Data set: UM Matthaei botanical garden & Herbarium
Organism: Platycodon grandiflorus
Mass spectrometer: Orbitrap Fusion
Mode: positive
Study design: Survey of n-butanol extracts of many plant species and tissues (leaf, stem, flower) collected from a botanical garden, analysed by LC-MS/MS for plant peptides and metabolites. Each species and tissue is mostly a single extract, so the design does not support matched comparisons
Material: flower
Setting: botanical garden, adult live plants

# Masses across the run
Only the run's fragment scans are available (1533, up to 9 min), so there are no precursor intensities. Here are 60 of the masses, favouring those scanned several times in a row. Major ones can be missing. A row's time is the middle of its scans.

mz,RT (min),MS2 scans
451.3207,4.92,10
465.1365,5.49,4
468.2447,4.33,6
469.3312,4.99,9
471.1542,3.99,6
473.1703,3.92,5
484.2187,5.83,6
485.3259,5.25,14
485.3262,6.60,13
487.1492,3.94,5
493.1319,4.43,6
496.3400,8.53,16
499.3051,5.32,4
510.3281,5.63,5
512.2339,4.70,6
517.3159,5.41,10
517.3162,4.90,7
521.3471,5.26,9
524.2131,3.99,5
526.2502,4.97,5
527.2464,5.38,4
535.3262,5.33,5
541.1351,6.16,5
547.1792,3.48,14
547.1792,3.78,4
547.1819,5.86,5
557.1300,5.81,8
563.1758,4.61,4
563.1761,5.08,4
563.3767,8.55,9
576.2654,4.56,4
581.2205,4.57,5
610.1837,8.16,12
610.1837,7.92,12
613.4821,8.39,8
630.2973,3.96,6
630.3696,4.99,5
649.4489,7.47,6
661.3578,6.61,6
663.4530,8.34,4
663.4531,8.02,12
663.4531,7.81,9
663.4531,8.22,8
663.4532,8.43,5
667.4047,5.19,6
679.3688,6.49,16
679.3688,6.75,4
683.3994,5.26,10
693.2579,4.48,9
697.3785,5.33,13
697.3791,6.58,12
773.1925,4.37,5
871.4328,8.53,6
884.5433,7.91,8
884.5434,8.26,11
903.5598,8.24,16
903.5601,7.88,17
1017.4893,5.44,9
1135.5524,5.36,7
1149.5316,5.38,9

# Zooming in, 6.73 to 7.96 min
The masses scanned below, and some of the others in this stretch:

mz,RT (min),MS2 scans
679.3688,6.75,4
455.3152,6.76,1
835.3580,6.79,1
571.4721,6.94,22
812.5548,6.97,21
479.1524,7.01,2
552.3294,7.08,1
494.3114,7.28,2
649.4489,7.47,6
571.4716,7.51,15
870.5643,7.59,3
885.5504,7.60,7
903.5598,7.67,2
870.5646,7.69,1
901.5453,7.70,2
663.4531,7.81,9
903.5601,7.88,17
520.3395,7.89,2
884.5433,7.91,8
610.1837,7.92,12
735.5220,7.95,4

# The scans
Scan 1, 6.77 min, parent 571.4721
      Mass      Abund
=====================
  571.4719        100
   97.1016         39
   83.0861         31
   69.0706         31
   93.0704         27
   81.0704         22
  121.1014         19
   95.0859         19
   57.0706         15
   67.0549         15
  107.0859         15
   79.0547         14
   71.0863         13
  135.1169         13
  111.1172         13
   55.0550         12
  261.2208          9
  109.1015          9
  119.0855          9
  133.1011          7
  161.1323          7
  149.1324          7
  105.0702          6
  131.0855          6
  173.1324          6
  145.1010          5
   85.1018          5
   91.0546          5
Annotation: Ion formula C37H63O4+; adduct and structure open.
Peak assignments: 571.4719 = precursor; 261.2208 = C18H29O+; 173.1324 = C13H17+; 161.1323 = C12H17+; 149.1324 = C11H17+; 145.1010 = C11H13+; 135.1169 = C10H15+; 133.1011 = C10H13+; 131.0855 = C10H11+; 121.1014 = C9H13+; 119.0855 = C9H11+; 111.1172 = C8H15+; 109.1015 = C8H13+; 107.0859 = C8H11+; 105.0702 = C8H9+; 97.1016 = C7H13+; 95.0859 = C7H11+; 93.0704 = C7H9+; 91.0546 = C7H7+; 85.1018 = C6H13+; 83.0861 = C6H11+; 81.0704 = C6H9+; 79.0547 = C6H7+; 71.0863 = C5H11+; 69.0706 = C5H9+; 67.0549 = C5H7+; 57.0706 = C4H9+; 55.0550 = C4H7+

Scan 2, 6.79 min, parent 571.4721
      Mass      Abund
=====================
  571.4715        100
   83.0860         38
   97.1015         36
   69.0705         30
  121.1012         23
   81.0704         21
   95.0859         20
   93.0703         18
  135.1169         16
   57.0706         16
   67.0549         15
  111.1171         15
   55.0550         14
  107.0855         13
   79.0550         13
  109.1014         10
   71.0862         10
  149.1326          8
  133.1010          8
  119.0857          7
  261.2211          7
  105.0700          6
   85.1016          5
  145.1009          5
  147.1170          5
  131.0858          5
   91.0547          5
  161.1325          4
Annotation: Ion formula C37H63O4+; adduct and structure open. Likely class: Glycerolipids.
Peak assignments: 571.4715 = precursor; 261.2211 = C18H29O+; 161.1325 = C12H17+; 149.1326 = C11H17+; 147.1170 = C11H15+; 145.1009 = C11H13+; 135.1169 = C10H15+; 133.1010 = C10H13+; 131.0858 = C10H11+; 121.1012 = C9H13+; 119.0857 = C9H11+; 111.1171 = C8H15+; 109.1014 = C8H13+; 107.0855 = C8H11+; 105.0700 = C8H9+; 97.1015 = C7H13+; 95.0859 = C7H11+; 93.0703 = C7H9+; 91.0547 = C7H7+; 85.1016 = C6H13+; 83.0860 = C6H11+; 81.0704 = C6H9+; 79.0550 = C6H7+; 71.0862 = C5H11+; 69.0705 = C5H9+; 67.0549 = C5H7+; 57.0706 = C4H9+; 55.0550 = C4H7+

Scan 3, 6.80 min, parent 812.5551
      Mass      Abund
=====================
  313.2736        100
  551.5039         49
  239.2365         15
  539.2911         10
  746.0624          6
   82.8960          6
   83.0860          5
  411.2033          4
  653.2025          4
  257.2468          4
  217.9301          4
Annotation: Level 3: SQDG 16:0_16:0 | C41H78O12S | [M+NH4]+. The spectrum gives chain length, not branching or attachment site.
Peak assignments: 551.5039 = C35H67O4+; 539.2911 = C25H47O10S+; 313.2736 = C19H37O3+; 257.2468 = C16H33O2+; 239.2365 = C16H31O+; 83.0860 = C6H11+

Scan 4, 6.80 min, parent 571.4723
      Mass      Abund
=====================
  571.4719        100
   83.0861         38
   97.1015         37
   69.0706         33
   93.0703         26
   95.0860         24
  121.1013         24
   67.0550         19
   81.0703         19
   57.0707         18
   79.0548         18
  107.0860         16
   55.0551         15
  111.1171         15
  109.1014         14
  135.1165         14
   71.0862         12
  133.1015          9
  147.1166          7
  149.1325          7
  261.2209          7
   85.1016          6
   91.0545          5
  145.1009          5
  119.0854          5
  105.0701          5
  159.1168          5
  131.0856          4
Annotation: Ion formula C37H63O4+; adduct and structure open.
Peak assignments: 571.4719 = precursor; 261.2209 = C18H29O+; 159.1168 = C12H15+; 149.1325 = C11H17+; 147.1166 = C11H15+; 145.1009 = C11H13+; 135.1165 = C10H15+; 133.1015 = C10H13+; 131.0856 = C10H11+; 121.1013 = C9H13+; 119.0854 = C9H11+; 111.1171 = C8H15+; 109.1014 = C8H13+; 107.0860 = C8H11+; 105.0701 = C8H9+; 97.1015 = C7H13+; 95.0860 = C7H11+; 93.0703 = C7H9+; 91.0545 = C7H7+; 85.1016 = C6H13+; 83.0861 = C6H11+; 81.0703 = C6H9+; 79.0548 = C6H7+; 71.0862 = C5H11+; 69.0706 = C5H9+; 67.0550 = C5H7+; 57.0707 = C4H9+; 55.0551 = C4H7+

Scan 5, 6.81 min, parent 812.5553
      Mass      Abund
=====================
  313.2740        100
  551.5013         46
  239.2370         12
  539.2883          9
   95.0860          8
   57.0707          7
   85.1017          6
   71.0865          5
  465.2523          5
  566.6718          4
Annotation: The fragments point to sulfoquinovosyldiacylglycerol: SQDG 16:0_16:0, C41H78O12S, [M+NH4]+. The spectrum gives chain length, not branching or attachment site.
Peak assignments: 551.5013 = C35H67O4+; 539.2883 = C25H47O10S+; 465.2523 = C22H41O8S+; 313.2740 = C19H37O3+; 239.2370 = C16H31O+; 95.0860 = C7H11+; 85.1017 = C6H13+; 71.0865 = C5H11+; 57.0707 = C4H9+

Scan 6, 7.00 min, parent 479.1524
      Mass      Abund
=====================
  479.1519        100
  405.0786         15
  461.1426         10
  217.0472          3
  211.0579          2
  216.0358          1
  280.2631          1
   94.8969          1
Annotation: Ion formula C21H28NaO11+; adduct and structure open.
Peak assignments: 479.1519 = precursor; 461.1426 = C21H26NaO10+ (H2O lost); 405.0786 = C17H18NaO10+ (C4H10O lost); 217.0472 = C10H10NaO4+; 211.0579 = C8H12NaO5+

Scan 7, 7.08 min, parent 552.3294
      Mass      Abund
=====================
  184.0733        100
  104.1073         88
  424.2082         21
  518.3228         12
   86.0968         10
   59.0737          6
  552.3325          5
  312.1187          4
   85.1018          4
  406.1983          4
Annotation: A weak lead: LPC 18:2;O2, C26H50NO9P, [M+H]+.
Peak assignments: 552.3325 = precursor; 424.2082 = C18H35NO8P+ (C8H16O lost); 406.1983 = C18H33NO7P+ (C8H18O2 lost); 184.0733 = C5H15NO4P+; 104.1073 = C5H14NO+; 86.0968 = C5H12N+; 85.1018 = C6H13+

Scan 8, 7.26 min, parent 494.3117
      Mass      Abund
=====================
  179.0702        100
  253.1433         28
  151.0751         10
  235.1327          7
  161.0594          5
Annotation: Tentative formulas, best first: C27H44NO7+ 0.81. Assuming C27H44NO7+: peaks explained: 253.1433 C14H21O4+, 235.1327 C14H19O3+, 179.0702 C10H11O3+, 161.0594 C10H9O2+, 151.0751 C9H11O2+.

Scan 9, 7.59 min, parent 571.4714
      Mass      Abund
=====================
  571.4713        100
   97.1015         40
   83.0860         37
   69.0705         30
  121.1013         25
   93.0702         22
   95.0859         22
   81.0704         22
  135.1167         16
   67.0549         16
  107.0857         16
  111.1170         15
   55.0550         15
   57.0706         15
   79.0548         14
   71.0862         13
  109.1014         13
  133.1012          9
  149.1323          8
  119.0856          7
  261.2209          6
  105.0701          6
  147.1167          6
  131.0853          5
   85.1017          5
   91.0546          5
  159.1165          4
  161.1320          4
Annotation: Ion formula C35H64NaO4+; adduct and structure open. This ion alone may not settle the call.
Peak assignments: 571.4713 = precursor; 261.2209 = C18H29O+; 161.1320 = C12H17+; 159.1165 = C12H15+; 149.1323 = C11H17+; 147.1167 = C11H15+; 135.1167 = C10H15+; 133.1012 = C10H13+; 131.0853 = C10H11+; 121.1013 = C9H13+; 119.0856 = C9H11+; 111.1170 = C8H15+; 109.1014 = C8H13+; 107.0857 = C8H11+; 105.0701 = C8H9+; 97.1015 = C7H13+; 95.0859 = C7H11+; 93.0702 = C7H9+; 91.0546 = C7H7+; 85.1017 = C6H13+; 83.0860 = C6H11+; 81.0704 = C6H9+; 79.0548 = C6H7+; 71.0862 = C5H11+; 69.0705 = C5H9+; 67.0549 = C5H7+; 57.0706 = C4H9+; 55.0550 = C4H7+

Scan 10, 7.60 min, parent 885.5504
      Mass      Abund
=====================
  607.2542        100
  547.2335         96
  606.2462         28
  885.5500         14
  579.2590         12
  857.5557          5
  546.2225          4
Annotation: [M+H]+ of C55H72N4O6; a weak lead is Pheophytin-b, C=Cc1c(C)c2cc3nc(c4c5[nH]c(cc6nc(cc1[nH]2)C(C=O)=C6CC)c(C)c5C(=O)C4C(=O)OC)C(CCC(=O)OCC=C(C)CCCC(C)CCCC(C)CCCC(C)C)C3C or something close to it.
Peak assignments: 885.5500 = precursor; 857.5557 = C54H73N4O5+ (CO lost); 607.2542 = C35H35N4O6+; 606.2462 = C35H34N4O6+•; 579.2590 = C34H35N4O5+; 547.2335 = C33H31N4O4+

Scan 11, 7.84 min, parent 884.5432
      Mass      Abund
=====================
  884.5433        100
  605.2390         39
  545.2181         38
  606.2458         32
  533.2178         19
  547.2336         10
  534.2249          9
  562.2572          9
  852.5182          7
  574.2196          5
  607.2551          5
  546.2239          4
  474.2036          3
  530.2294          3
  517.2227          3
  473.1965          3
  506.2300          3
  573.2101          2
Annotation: Ion formula probably C55H71N4O6+. The selected precursor is its M+1 isotope peak.

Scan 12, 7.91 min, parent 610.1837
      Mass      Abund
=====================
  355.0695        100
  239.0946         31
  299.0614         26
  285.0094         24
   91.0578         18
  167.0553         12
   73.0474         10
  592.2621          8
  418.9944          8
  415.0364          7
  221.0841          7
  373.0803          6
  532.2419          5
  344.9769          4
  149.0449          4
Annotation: Reads as siloxane background ion.

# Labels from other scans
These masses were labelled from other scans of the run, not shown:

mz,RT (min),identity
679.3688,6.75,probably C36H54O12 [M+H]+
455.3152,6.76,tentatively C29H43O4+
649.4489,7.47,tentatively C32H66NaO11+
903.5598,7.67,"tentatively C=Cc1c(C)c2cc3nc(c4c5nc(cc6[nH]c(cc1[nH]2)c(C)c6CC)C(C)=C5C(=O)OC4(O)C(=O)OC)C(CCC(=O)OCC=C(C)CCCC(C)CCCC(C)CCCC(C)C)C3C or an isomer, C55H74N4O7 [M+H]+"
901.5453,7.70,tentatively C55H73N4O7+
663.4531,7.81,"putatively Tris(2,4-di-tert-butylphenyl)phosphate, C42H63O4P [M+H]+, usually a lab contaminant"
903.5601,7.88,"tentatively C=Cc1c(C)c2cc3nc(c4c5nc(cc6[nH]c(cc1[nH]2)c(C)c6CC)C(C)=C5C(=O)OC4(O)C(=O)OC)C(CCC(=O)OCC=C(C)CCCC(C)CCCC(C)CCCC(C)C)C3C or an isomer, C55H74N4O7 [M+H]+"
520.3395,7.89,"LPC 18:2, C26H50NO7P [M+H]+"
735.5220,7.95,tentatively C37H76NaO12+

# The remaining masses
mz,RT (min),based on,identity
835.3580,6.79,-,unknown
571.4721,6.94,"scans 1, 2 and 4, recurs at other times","C37H63O4+ (perhaps background, or a peak's tail)"
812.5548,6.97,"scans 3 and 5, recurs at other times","SQDG 16:0_16:0, C41H78O12S [M+NH4]+ (perhaps background, or a peak's tail)"
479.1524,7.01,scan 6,C21H28NaO11+
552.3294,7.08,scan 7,"tentatively LPC 18:2;O2, C26H50NO9P [M+H]+"
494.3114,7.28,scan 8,unknown
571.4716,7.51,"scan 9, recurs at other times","probably C35H64NaO4+ (perhaps background, or a peak's tail)"
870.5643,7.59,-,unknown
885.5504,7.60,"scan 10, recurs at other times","tentatively Pheophytin-b or an isomer, C55H72N4O6 [M+H]+ (perhaps background, or a peak's tail)"
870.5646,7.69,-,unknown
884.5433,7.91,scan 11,perhaps an isotope peak of C55H71N4O6+
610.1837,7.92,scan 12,probably a siloxane background ion